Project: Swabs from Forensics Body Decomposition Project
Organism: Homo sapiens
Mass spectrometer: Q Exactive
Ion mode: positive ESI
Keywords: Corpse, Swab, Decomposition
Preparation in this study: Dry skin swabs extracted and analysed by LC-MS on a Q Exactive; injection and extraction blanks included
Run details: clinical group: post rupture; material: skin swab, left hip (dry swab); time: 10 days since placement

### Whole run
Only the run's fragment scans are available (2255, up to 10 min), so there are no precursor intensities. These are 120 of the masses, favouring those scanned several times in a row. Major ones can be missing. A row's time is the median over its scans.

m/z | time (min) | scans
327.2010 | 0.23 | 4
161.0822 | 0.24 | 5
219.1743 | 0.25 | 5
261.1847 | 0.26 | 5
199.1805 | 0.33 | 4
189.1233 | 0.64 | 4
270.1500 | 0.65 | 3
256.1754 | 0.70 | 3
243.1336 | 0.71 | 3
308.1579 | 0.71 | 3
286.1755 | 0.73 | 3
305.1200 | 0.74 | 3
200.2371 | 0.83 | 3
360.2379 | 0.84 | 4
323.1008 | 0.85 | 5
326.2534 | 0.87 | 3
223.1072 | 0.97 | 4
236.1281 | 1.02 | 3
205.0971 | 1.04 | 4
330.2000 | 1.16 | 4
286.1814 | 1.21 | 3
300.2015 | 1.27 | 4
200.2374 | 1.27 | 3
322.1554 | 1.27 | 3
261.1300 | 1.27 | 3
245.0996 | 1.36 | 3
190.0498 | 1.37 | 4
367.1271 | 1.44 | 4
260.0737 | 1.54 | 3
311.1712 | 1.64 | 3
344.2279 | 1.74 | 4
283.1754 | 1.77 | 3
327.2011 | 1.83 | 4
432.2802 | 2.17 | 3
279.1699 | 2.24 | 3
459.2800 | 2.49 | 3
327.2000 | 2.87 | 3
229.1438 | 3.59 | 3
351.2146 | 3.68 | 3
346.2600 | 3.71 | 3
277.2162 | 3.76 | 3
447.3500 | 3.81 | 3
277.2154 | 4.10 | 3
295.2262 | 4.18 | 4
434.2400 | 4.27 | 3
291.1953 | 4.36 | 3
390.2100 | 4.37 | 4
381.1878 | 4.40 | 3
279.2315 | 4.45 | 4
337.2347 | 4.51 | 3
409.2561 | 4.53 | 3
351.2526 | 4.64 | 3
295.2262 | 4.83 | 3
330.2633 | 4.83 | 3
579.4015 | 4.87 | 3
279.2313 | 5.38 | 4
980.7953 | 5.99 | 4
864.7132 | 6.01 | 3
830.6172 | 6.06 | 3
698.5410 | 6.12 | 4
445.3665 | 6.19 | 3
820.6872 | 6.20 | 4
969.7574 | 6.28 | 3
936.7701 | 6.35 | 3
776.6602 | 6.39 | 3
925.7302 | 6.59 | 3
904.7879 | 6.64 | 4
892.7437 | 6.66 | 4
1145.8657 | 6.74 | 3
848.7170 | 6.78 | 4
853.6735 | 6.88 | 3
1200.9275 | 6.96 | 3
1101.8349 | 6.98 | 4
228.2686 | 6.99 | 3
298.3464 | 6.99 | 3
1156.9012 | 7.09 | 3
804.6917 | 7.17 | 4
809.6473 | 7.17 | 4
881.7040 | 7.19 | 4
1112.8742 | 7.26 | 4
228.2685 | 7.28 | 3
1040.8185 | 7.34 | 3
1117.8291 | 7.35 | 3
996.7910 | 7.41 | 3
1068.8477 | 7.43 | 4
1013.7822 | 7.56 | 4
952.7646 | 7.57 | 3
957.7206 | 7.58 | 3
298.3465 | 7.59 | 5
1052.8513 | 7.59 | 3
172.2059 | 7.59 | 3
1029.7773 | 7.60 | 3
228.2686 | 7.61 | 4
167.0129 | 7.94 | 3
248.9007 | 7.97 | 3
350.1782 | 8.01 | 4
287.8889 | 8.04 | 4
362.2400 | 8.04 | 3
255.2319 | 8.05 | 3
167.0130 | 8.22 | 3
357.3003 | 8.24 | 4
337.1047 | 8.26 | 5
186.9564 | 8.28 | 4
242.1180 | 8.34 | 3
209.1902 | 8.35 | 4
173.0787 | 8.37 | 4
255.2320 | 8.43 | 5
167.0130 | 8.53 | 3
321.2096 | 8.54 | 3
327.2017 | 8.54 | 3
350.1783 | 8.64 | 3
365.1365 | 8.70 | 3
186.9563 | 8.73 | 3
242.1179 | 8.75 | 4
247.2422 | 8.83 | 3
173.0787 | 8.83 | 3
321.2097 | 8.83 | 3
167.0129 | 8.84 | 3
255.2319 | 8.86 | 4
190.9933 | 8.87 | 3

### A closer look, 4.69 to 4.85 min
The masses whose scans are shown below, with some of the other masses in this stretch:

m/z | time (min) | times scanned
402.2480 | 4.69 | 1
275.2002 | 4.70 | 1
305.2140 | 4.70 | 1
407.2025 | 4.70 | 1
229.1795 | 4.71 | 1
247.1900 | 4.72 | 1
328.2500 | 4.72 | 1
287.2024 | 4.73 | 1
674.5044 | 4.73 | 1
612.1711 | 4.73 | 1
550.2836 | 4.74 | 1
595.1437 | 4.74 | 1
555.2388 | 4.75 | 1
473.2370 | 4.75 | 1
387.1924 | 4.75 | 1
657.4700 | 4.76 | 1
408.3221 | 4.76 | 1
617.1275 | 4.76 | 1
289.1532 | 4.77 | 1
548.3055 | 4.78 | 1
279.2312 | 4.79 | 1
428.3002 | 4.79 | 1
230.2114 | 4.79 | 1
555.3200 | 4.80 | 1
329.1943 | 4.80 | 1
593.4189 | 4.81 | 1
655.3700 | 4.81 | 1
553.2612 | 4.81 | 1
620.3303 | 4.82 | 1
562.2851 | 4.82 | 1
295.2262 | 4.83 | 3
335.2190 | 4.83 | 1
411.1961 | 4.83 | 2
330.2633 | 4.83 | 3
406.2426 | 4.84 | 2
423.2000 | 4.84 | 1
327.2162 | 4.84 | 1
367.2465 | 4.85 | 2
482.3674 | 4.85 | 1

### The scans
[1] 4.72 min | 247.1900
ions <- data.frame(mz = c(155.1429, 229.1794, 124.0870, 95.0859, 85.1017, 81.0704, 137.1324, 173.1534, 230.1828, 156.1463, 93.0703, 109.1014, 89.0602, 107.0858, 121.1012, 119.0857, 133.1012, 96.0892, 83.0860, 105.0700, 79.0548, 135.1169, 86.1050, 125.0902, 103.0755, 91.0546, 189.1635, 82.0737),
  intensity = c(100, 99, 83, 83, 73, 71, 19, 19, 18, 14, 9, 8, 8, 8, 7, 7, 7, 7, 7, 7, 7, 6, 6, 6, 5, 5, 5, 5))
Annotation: A weak lead: MG 10:0, C13H26O4, [M+H]+.
Annotated peaks:
  m/z 229.1794 C13H25O3+ (loss of H2O)
  m/z 173.1534 C10H21O2+ (loss of C3H6O2)
  m/z 155.1429 C10H19O+ (loss of C3H8O3)
  m/z 137.1324 C10H17+
  m/z 135.1169 C10H15+
  m/z 121.1012 C9H13+
  m/z 119.0857 C9H11+
  m/z 109.1014 C8H13+
  m/z 107.0858 C8H11+
  m/z 105.0700 C8H9+
  m/z 103.0755 C5H11O2+
  m/z 95.0859 C7H11+
  m/z 93.0703 C7H9+
  m/z 91.0546 C7H7+
  m/z 89.0602 C4H9O2+
  m/z 85.1017 C6H13+
  m/z 83.0860 C6H11+
  m/z 81.0704 C6H9+
  m/z 79.0548 C6H7+

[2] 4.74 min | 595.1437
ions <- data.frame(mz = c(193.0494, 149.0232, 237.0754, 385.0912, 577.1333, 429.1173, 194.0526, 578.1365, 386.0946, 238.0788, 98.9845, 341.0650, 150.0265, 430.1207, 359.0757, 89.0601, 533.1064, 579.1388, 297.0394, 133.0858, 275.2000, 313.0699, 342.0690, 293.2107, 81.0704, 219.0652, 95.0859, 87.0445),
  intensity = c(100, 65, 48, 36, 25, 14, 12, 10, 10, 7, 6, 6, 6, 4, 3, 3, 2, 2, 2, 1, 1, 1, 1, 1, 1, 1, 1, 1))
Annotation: [M+H]+ of C30H26O13; best candidate, uncertain: O=C(O)c1ccc(C(=O)OCCOC(=O)c2ccc(C(=O)OCCOC(=O)c3ccc(C(=O)OCCO)cc3)cc2)cc1.
Annotated peaks:
  m/z 577.1333 C30H25O12+ (loss of H2O)
  m/z 429.1173 C22H21O9+
  m/z 385.0912 C20H17O8+
  m/z 341.0650 C18H13O7+
  m/z 237.0754 C12H13O5+
  m/z 193.0494 C10H9O4+
  m/z 149.0232 C8H5O3+
Chance of each structure for C30H26O13 [M+H]+:
  0.61 O=C(O)c1ccc(C(=O)OCCOC(=O)c2ccc(C(=O)OCCOC(=O)c3ccc(C(=O)OCCO)cc3)cc2)cc1
  0.39 not listed

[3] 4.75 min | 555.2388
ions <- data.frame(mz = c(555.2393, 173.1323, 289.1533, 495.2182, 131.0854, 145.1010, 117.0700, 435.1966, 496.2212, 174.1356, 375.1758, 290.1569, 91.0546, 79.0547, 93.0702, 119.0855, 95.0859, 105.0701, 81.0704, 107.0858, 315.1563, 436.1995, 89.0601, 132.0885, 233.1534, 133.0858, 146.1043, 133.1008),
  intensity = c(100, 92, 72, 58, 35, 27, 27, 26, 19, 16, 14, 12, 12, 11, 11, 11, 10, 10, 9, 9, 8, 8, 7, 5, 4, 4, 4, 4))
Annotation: Best ion formula, uncertain: C25H40NaO12+. Another ion of the same compound would help confirm this.
Annotated peaks:
  m/z 555.2393 C25H40NaO12+ precursor
  m/z 495.2182 C23H36NaO10+ (loss of C2H4O2)
  m/z 315.1563 C17H24NaO4+
  m/z 233.1534 C15H21O2+
  m/z 173.1323 C13H17+
  m/z 145.1010 C11H13+
  m/z 131.0854 C10H11+
  m/z 119.0855 C9H11+
  m/z 117.0700 C9H9+
  m/z 107.0858 C8H11+
  m/z 105.0701 C8H9+
  m/z 95.0859 C7H11+
  m/z 93.0702 C7H9+
  m/z 91.0546 C7H7+
  m/z 89.0601 C4H9O2+
  m/z 81.0704 C6H9+
  m/z 79.0547 C6H7+

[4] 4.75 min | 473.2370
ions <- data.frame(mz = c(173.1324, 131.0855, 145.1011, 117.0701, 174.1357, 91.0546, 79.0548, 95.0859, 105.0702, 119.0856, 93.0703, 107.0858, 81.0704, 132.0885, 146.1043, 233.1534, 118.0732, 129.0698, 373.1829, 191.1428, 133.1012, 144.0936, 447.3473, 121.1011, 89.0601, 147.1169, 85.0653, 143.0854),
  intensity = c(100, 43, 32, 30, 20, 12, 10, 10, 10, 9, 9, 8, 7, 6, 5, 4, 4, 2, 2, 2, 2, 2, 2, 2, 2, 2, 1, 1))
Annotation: Ion formula C23H37O10+; adduct and structure open.
Annotated peaks:
  m/z 233.1534 C15H21O2+
  m/z 173.1324 C13H17+
  m/z 145.1011 C11H13+
  m/z 131.0855 C10H11+
  m/z 119.0856 C9H11+
  m/z 117.0701 C9H9+
  m/z 107.0858 C8H11+
  m/z 105.0702 C8H9+
  m/z 95.0859 C7H11+
  m/z 93.0703 C7H9+
  m/z 91.0546 C7H7+
  m/z 81.0704 C6H9+
  m/z 79.0548 C6H7+

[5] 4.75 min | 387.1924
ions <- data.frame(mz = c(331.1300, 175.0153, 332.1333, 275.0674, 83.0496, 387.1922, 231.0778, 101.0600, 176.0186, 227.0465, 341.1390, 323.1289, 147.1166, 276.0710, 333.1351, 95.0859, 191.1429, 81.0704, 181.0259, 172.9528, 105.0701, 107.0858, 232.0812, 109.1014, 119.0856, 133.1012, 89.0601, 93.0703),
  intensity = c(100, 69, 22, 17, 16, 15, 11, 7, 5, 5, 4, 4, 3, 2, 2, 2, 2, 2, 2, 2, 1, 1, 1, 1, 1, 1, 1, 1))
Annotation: Best ion formula, uncertain: C21H27N2O5+.
Annotated peaks:
  m/z 387.1922 C21H27N2O5+ precursor
  m/z 331.1300 C17H19N2O5+ (loss of C4H8)
  m/z 275.0674 C13H11N2O5+
  m/z 231.0778 C12H11N2O3+
  m/z 227.0465 C12H7N2O3+
  m/z 101.0600 C5H9O2+
  m/z 83.0496 C5H7O+

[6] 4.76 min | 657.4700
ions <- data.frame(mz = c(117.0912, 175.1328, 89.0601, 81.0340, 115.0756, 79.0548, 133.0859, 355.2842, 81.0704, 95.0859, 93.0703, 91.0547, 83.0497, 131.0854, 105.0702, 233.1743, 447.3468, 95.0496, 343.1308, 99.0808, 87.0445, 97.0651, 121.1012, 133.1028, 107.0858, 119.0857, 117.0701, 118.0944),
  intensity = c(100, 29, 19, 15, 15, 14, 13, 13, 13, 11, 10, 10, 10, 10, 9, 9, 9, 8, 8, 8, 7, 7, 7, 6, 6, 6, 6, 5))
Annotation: By mass alone: 131.0854 C10H11+, 121.1012 C9H13+, 119.0857 C9H11+, 117.0701 C9H9+, 107.0858 C8H11+, 105.0702 C8H9+, 99.0808 C6H11O+, 97.0651 C6H9O+, 95.0859 C7H11+, 95.0496 C6H7O+, 93.0703 C7H9+, 91.0547 C7H7+, 89.0601 C4H9O2+, 87.0445 C4H7O2+, 83.0497 C5H7O+, 81.0704 C6H9+, 81.0340 C5H5O+, 79.0548 C6H7+. Formula: undetermined. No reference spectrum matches.

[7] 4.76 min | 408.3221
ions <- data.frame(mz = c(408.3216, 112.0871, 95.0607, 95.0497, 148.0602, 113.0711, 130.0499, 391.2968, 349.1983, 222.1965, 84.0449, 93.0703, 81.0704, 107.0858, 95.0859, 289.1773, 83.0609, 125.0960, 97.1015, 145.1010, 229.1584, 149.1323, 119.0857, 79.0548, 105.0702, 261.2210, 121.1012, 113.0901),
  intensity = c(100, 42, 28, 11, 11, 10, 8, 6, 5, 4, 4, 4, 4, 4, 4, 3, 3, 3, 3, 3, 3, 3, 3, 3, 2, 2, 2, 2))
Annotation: Ion C23H42N3O3+, likely [M+H]+ of C23H41N3O3; structure open.
Annotated peaks:
  m/z 408.3216 C23H42N3O3+ precursor
  m/z 391.2968 C23H39N2O3+ (loss of NH3)
  m/z 261.2210 C18H29O+
  m/z 222.1965 C13H24N3+
  m/z 149.1323 C11H17+
  m/z 145.1010 C11H13+
  m/z 130.0499 C5H8NO3+
  m/z 125.0960 C8H13O+
  m/z 121.1012 C9H13+
  m/z 119.0857 C9H11+
  m/z 113.0711 C5H9N2O+
  m/z 112.0871 C5H10N3+
  m/z 107.0858 C8H11+
  m/z 105.0702 C8H9+
  m/z 97.1015 C7H13+
  m/z 95.0859 C7H11+
  m/z 95.0607 C5H7N2+
  m/z 95.0497 C6H7O+
  m/z 93.0703 C7H9+
  m/z 84.0449 C4H6NO+
  m/z 83.0609 C4H7N2+
  m/z 81.0704 C6H9+
  m/z 79.0548 C6H7+
Chance of each structure for C23H41N3O3 [M+H]+:
  0.17 CCCCCCCCCCCCCCCCC(=O)NC(Cc1ncc[nH]1)C(=O)O
  0.06 2-(heptadecanoylamino)-3-(1H-imidazol-5-yl)propanoic acid, CCCCCCCCCCCCCCCCC(=O)NC(Cc1cnc[nH]1)C(=O)O (in silico)
  0.77 not listed

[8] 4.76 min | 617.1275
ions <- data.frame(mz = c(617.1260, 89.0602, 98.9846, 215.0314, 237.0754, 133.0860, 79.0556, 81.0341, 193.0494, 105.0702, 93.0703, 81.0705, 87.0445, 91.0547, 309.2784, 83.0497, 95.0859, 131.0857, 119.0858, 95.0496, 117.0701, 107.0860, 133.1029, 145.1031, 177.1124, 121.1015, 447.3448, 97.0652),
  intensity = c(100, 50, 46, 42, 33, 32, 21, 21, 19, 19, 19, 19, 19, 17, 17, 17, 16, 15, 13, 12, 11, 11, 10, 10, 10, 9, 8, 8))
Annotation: Comes out with scan 2, and the two masses fit one molecule, C30H26O13, as [M+H]+ there and [M+Na]+ here. [M+Na]+ of C30H26O13; best candidate, uncertain: O=C(O)c1ccc(C(=O)OCCOC(=O)c2ccc(C(=O)OCCOC(=O)c3ccc(C(=O)OCCO)cc3)cc2)cc1. Another ion of the same compound would help confirm this.
Annotated peaks:
  m/z 617.1260 C30H26NaO13+ precursor
  m/z 237.0754 C12H13O5+
  m/z 215.0314 C10H8NaO4+
  m/z 193.0494 C10H9O4+
  m/z 131.0857 C10H11+
  m/z 121.1015 C9H13+
  m/z 119.0858 C9H11+
  m/z 117.0701 C9H9+
  m/z 107.0860 C8H11+
  m/z 105.0702 C8H9+
  m/z 97.0652 C6H9O+
  m/z 95.0859 C7H11+
  m/z 95.0496 C6H7O+
  m/z 93.0703 C7H9+
  m/z 91.0547 C7H7+
  m/z 89.0602 C4H9O2+
  m/z 87.0445 C4H7O2+
  m/z 83.0497 C5H7O+
  m/z 81.0705 C6H9+
  m/z 81.0341 C5H5O+

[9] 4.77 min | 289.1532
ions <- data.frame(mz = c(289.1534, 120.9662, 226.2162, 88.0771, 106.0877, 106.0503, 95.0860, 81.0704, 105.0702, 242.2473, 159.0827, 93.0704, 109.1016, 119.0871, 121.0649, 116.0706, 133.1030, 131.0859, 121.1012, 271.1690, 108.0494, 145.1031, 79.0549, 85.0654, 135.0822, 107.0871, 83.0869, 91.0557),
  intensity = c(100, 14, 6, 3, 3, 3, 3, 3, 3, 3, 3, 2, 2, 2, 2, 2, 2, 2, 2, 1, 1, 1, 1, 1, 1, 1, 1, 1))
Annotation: Best ion formula, uncertain: C16H21N2O3+. This spectrum alone may not be enough to confirm it.

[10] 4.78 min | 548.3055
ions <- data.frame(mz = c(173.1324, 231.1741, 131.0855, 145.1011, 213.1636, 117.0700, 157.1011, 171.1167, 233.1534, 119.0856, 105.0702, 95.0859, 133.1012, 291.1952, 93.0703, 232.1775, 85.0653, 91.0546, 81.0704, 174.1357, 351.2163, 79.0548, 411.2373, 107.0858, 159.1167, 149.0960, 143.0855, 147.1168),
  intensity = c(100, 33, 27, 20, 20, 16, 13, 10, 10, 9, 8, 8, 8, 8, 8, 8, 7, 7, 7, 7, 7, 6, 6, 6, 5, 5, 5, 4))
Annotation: Ion C26H46NO11+, likely [M+NH4]+ of C26H42O11; structure open.
Annotated peaks:
  m/z 411.2373 C22H35O7+
  m/z 351.2163 C20H31O5+
  m/z 291.1952 C18H27O3+
  m/z 233.1534 C15H21O2+
  m/z 231.1741 C16H23O+
  m/z 213.1636 C16H21+
  m/z 173.1324 C13H17+
  m/z 171.1167 C13H15+
  m/z 159.1167 C12H15+
  m/z 157.1011 C12H13+
  m/z 149.0960 C10H13O+
  m/z 147.1168 C11H15+
  m/z 145.1011 C11H13+
  m/z 143.0855 C11H11+
  m/z 131.0855 C10H11+
  m/z 119.0856 C9H11+
  m/z 117.0700 C9H9+
  m/z 107.0858 C8H11+
  m/z 105.0702 C8H9+
  m/z 95.0859 C7H11+
  m/z 93.0703 C7H9+
  m/z 91.0546 C7H7+
  m/z 85.0653 C5H9O+
  m/z 81.0704 C6H9+
  m/z 79.0548 C6H7+

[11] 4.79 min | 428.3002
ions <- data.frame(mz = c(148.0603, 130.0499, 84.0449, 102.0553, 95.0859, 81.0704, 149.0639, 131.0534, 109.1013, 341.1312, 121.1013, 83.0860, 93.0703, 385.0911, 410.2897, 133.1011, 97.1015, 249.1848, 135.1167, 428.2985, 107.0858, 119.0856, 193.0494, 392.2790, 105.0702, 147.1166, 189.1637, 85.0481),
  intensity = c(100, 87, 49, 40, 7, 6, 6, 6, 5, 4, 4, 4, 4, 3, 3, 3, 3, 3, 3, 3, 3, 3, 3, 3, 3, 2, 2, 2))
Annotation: Ion C23H42NO6+, likely [M+H]+ of C23H41NO6; structure open.
Annotated peaks:
  m/z 428.2985 C23H42NO6+ precursor
  m/z 148.0603 C5H10NO4+
  m/z 130.0499 C5H8NO3+
  m/z 121.1013 C9H13+
  m/z 109.1013 C8H13+
  m/z 102.0553 C4H8NO2+
  m/z 95.0859 C7H11+
  m/z 84.0449 C4H6NO+
  m/z 81.0704 C6H9+

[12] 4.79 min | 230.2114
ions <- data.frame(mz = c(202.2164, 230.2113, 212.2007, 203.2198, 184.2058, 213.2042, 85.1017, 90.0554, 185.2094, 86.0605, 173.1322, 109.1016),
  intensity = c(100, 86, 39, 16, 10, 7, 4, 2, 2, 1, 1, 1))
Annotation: Ion C13H28NO2+, likely [M+H]+ of C13H27NO2; structure open.
Annotated peaks:
  m/z 230.2113 C13H28NO2+ precursor
  m/z 212.2007 C13H26NO+ (loss of H2O)
  m/z 202.2164 C12H28NO+ (loss of CO)
  m/z 184.2058 C12H26N+ (loss of CH2O2)
  m/z 85.1017 C6H13+

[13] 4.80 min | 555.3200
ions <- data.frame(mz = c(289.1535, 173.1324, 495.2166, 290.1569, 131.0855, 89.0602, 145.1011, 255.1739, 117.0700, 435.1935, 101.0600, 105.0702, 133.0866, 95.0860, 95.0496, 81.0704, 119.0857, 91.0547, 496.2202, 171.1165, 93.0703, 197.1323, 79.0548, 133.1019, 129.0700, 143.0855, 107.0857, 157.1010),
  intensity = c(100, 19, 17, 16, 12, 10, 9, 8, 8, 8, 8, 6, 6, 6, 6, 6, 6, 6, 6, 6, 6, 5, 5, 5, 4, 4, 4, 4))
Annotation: By mass alone: 173.1324 C13H17+, 171.1165 C13H15+, 145.1011 C11H13+, 131.0855 C10H11+, 119.0857 C9H11+, 117.0700 C9H9+, 105.0702 C8H9+, 101.0600 C5H9O2+, 95.0860 C7H11+, 95.0496 C6H7O+, 93.0703 C7H9+, 91.0547 C7H7+, 89.0602 C4H9O2+, 81.0704 C6H9+, 79.0548 C6H7+. Formula: undetermined. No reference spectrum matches.

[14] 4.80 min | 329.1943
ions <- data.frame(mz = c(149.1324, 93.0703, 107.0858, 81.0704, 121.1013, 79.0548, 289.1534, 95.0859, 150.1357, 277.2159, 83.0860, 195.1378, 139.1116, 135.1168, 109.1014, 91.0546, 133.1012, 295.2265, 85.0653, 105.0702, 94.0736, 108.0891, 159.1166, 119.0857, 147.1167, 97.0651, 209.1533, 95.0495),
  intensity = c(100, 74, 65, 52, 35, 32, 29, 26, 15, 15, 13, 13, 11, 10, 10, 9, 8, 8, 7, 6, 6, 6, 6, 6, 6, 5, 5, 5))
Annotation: Ion C17H29O6+, likely [M+H]+ of C17H28O6; structure open.
Annotated peaks:
  m/z 209.1533 C13H21O2+
  m/z 195.1378 C12H19O2+
  m/z 159.1166 C12H15+
  m/z 149.1324 C11H17+
  m/z 147.1167 C11H15+
  m/z 139.1116 C9H15O+
  m/z 135.1168 C10H15+
  m/z 121.1013 C9H13+
  m/z 119.0857 C9H11+
  m/z 109.1014 C8H13+
  m/z 107.0858 C8H11+
  m/z 105.0702 C8H9+
  m/z 97.0651 C6H9O+
  m/z 95.0859 C7H11+
  m/z 95.0495 C6H7O+
  m/z 93.0703 C7H9+
  m/z 91.0546 C7H7+
  m/z 85.0653 C5H9O+
  m/z 83.0860 C6H11+
  m/z 81.0704 C6H9+
  m/z 79.0548 C6H7+

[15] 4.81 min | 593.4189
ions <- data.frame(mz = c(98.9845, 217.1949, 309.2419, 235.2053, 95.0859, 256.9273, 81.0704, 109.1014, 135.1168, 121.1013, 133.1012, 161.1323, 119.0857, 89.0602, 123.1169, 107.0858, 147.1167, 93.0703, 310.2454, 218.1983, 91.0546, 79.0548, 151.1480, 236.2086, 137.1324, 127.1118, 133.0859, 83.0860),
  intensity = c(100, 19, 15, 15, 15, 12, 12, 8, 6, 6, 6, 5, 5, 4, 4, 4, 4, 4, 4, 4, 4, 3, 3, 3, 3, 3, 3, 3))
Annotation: By mass alone: 135.1168 C10H15+, 121.1013 C9H13+, 109.1014 C8H13+, 95.0859 C7H11+, 81.0704 C6H9+. Ranked ion formulas (unconfirmed): C31H62O8P+, score 0.42. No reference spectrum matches.

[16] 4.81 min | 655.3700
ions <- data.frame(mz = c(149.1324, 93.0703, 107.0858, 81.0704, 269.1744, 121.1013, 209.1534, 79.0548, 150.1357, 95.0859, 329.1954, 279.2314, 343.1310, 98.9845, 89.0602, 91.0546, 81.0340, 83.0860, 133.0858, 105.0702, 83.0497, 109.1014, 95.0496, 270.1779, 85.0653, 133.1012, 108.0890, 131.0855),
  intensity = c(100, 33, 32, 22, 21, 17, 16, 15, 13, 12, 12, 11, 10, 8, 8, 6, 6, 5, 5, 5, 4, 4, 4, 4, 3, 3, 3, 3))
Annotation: Best ion formula, uncertain: C35H51N4O8+. This spectrum alone may not be enough to confirm it.
Annotated peaks:
  m/z 343.1310 C18H19N2O5+
  m/z 329.1954 C17H29O6+
  m/z 279.2314 C18H31O2+
  m/z 269.1744 C15H25O4+
  m/z 209.1534 C13H21O2+
  m/z 149.1324 C11H17+
  m/z 121.1013 C9H13+
  m/z 109.1014 C8H13+
  m/z 107.0858 C8H11+
  m/z 105.0702 C8H9+
  m/z 95.0859 C7H11+
  m/z 93.0703 C7H9+
  m/z 91.0546 C7H7+
  m/z 83.0860 C6H11+
  m/z 83.0497 C5H7O+
  m/z 81.0704 C6H9+
  m/z 81.0340 C5H5O+
  m/z 79.0548 C6H7+

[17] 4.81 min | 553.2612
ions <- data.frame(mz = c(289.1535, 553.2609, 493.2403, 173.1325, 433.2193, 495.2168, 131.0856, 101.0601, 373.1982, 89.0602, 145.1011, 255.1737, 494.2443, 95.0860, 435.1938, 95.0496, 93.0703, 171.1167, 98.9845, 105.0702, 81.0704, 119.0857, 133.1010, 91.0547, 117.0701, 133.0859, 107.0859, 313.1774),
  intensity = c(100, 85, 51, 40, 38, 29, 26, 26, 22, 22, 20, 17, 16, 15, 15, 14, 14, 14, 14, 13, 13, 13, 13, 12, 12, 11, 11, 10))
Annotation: Appears at about the same time as scan 10, and together they fit one molecule, C26H42O11, as [M+NH4]+ there and [M+Na]+ here. So this ion is probably C26H42NaO11+.
Annotated peaks:
  m/z 553.2609 C26H42NaO11+ precursor
  m/z 493.2403 C24H38NaO9+ (loss of C2H4O2)
  m/z 433.2193 C22H34NaO7+
  m/z 373.1982 C20H30NaO5+
  m/z 313.1774 C18H26NaO3+
  m/z 173.1325 C13H17+
  m/z 171.1167 C13H15+
  m/z 145.1011 C11H13+
  m/z 131.0856 C10H11+
  m/z 119.0857 C9H11+
  m/z 117.0701 C9H9+
  m/z 107.0859 C8H11+
  m/z 105.0702 C8H9+
  m/z 101.0601 C5H9O2+
  m/z 95.0860 C7H11+
  m/z 95.0496 C6H7O+
  m/z 93.0703 C7H9+
  m/z 91.0547 C7H7+
  m/z 89.0602 C4H9O2+
  m/z 81.0704 C6H9+

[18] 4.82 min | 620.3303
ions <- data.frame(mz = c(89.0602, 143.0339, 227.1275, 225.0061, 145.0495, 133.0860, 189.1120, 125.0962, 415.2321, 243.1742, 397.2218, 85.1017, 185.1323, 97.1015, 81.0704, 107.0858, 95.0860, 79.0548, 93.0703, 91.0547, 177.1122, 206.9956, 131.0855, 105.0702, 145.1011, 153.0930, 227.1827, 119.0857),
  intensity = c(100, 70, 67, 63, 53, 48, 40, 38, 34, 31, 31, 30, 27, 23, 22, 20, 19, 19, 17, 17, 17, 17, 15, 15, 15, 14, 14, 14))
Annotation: By mass alone: 145.1011 C11H13+, 131.0855 C10H11+, 119.0857 C9H11+, 107.0858 C8H11+, 105.0702 C8H9+, 97.1015 C7H13+, 95.0860 C7H11+, 93.0703 C7H9+, 91.0547 C7H7+, 89.0602 C4H9O2+, 85.1017 C6H13+, 81.0704 C6H9+, 79.0548 C6H7+. Formula: undetermined. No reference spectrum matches.

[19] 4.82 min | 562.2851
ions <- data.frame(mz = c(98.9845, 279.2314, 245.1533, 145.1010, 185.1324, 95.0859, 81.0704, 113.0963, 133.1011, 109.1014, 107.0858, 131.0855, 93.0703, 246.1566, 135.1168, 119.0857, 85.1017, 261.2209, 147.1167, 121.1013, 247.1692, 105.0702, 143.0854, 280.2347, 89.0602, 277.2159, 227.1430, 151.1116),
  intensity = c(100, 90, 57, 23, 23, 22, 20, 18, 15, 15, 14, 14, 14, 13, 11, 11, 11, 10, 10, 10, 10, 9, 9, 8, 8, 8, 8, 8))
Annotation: Ion C26H44NO12+, likely [M+NH4]+ of C26H40O12; structure open. A better scan would help confirm this.
Annotated peaks:
  m/z 279.2314 C18H31O2+
  m/z 277.2159 C18H29O2+
  m/z 261.2209 C18H29O+
  m/z 247.1692 C16H23O2+
  m/z 245.1533 C16H21O2+
  m/z 227.1430 C16H19O+
  m/z 185.1324 C14H17+
  m/z 151.1116 C10H15O+
  m/z 147.1167 C11H15+
  m/z 145.1010 C11H13+
  m/z 143.0854 C11H11+
  m/z 135.1168 C10H15+
  m/z 131.0855 C10H11+
  m/z 121.1013 C9H13+
  m/z 119.0857 C9H11+
  m/z 113.0963 C7H13O+
  m/z 109.1014 C8H13+
  m/z 107.0858 C8H11+
  m/z 105.0702 C8H9+
  m/z 95.0859 C7H11+
  m/z 93.0703 C7H9+
  m/z 89.0602 C4H9O2+
  m/z 85.1017 C6H13+
  m/z 81.0704 C6H9+

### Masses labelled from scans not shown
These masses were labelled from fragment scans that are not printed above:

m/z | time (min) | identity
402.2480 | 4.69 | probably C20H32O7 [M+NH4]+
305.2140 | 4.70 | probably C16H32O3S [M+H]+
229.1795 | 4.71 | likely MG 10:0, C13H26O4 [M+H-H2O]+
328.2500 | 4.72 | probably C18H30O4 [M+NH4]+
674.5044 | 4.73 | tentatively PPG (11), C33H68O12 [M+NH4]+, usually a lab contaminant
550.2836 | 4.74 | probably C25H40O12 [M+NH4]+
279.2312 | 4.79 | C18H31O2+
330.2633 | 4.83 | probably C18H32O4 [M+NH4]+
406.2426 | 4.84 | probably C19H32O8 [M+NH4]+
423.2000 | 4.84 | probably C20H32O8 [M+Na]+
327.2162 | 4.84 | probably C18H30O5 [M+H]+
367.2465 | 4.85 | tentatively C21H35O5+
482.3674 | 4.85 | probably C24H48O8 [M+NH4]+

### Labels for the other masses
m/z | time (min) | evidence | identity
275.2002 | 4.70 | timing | probably [M+H-2H2O]+ of the molecule that gives 328.2500 (C18H30O4)
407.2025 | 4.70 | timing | probably [M+Na]+ of the molecule that gives 402.2480 (C20H32O7)
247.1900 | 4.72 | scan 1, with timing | probably [M+H]+ of the molecule that gives 229.1795 (likely MG 10:0)
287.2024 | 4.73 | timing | probably [M+H-H2O]+ of the molecule that gives 305.2140 (C16H32O3S)
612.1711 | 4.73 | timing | probably [M+NH4]+ of the molecule that gives 595.1437 (C30H26O13), usually a lab contaminant
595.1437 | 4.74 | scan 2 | tentatively O=C(O)c1ccc(C(=O)OCCOC(=O)c2ccc(C(=O)OCCOC(=O)c3ccc(C(=O)OCCO)cc3)cc2)cc1, C30H26O13 [M+H]+, usually a lab contaminant
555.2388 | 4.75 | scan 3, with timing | probably [M+Na]+ of the molecule that gives 550.2836 (C25H40O12)
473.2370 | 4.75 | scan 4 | C23H37O10+
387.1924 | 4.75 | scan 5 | tentatively C21H27N2O5+
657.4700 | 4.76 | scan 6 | no label
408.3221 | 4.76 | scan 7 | probably C23H41N3O3 [M+H]+
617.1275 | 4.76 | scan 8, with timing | probably [M+Na]+ of the molecule that gives 595.1437 (C30H26O13), usually a lab contaminant
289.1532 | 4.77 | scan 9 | tentatively C16H21N2O3+
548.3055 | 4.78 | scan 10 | probably C26H42O11 [M+NH4]+
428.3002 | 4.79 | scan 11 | probably C23H41NO6 [M+H]+
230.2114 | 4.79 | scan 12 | probably C13H27NO2 [M+H]+
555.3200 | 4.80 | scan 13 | no label
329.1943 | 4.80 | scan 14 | probably C17H28O6 [M+H]+
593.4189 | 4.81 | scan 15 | no label
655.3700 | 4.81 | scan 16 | tentatively C35H51N4O8+
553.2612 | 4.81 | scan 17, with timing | probably [M+Na]+ of the molecule that gives 548.3055 (C26H42O11)
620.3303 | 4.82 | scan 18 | no label
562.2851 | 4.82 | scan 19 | probably C26H40O12 [M+NH4]+
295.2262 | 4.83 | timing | probably [M+H-H2O]+ of the molecule that gives 330.2633 (C18H32O4)
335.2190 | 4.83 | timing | probably [M+Na]+ of the molecule that gives 330.2633 (C18H32O4)
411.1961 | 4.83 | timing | probably [M+Na]+ of the molecule that gives 406.2426 (C19H32O8)

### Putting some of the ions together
- At 4.69 min, 2 masses probably come from one molecule, C20H32O7: 402.2480 [M+NH4]+ and 407.2025 [M+Na]+.
- At 4.70 min, 2 masses probably come from one molecule, C16H32O3S: 305.2140 [M+H]+ and 287.2024 [M+H-H2O]+.
- At 4.71 min, 2 masses probably come from one molecule, likely MG 10:0 (C13H26O4): 229.1795 [M+H-H2O]+ and 247.1900 [M+H]+.
- At 4.72 min, 2 masses probably come from one molecule, C18H30O4: 328.2500 [M+NH4]+ and 275.2002 [M+H-2H2O]+.
- At 4.74 min, 2 masses probably come from one molecule, C25H40O12: 550.2836 [M+NH4]+ and 555.2388 [M+Na]+.
- At 4.74 min, 3 masses probably come from one molecule, tentatively O=C(O)c1ccc(C(=O)OCCOC(=O)c2ccc(C(=O)OCCOC(=O)c3ccc(C(=O)OCCO)cc3)cc2)cc1 (C30H26O13), usually a lab contaminant: 595.1437 [M+H]+, 617.1275 [M+Na]+ and 612.1711 [M+NH4]+.
- At 4.78 min, 2 masses probably come from one molecule, C26H42O11: 548.3055 [M+NH4]+ and 553.2612 [M+Na]+.
- At 4.83 min, 3 masses probably come from one molecule, C18H32O4: 330.2633 [M+NH4]+, 335.2190 [M+Na]+ and 295.2262 [M+H-H2O]+.
- At 4.84 min, 2 masses probably come from one molecule, C19H32O8: 406.2426 [M+NH4]+ and 411.1961 [M+Na]+.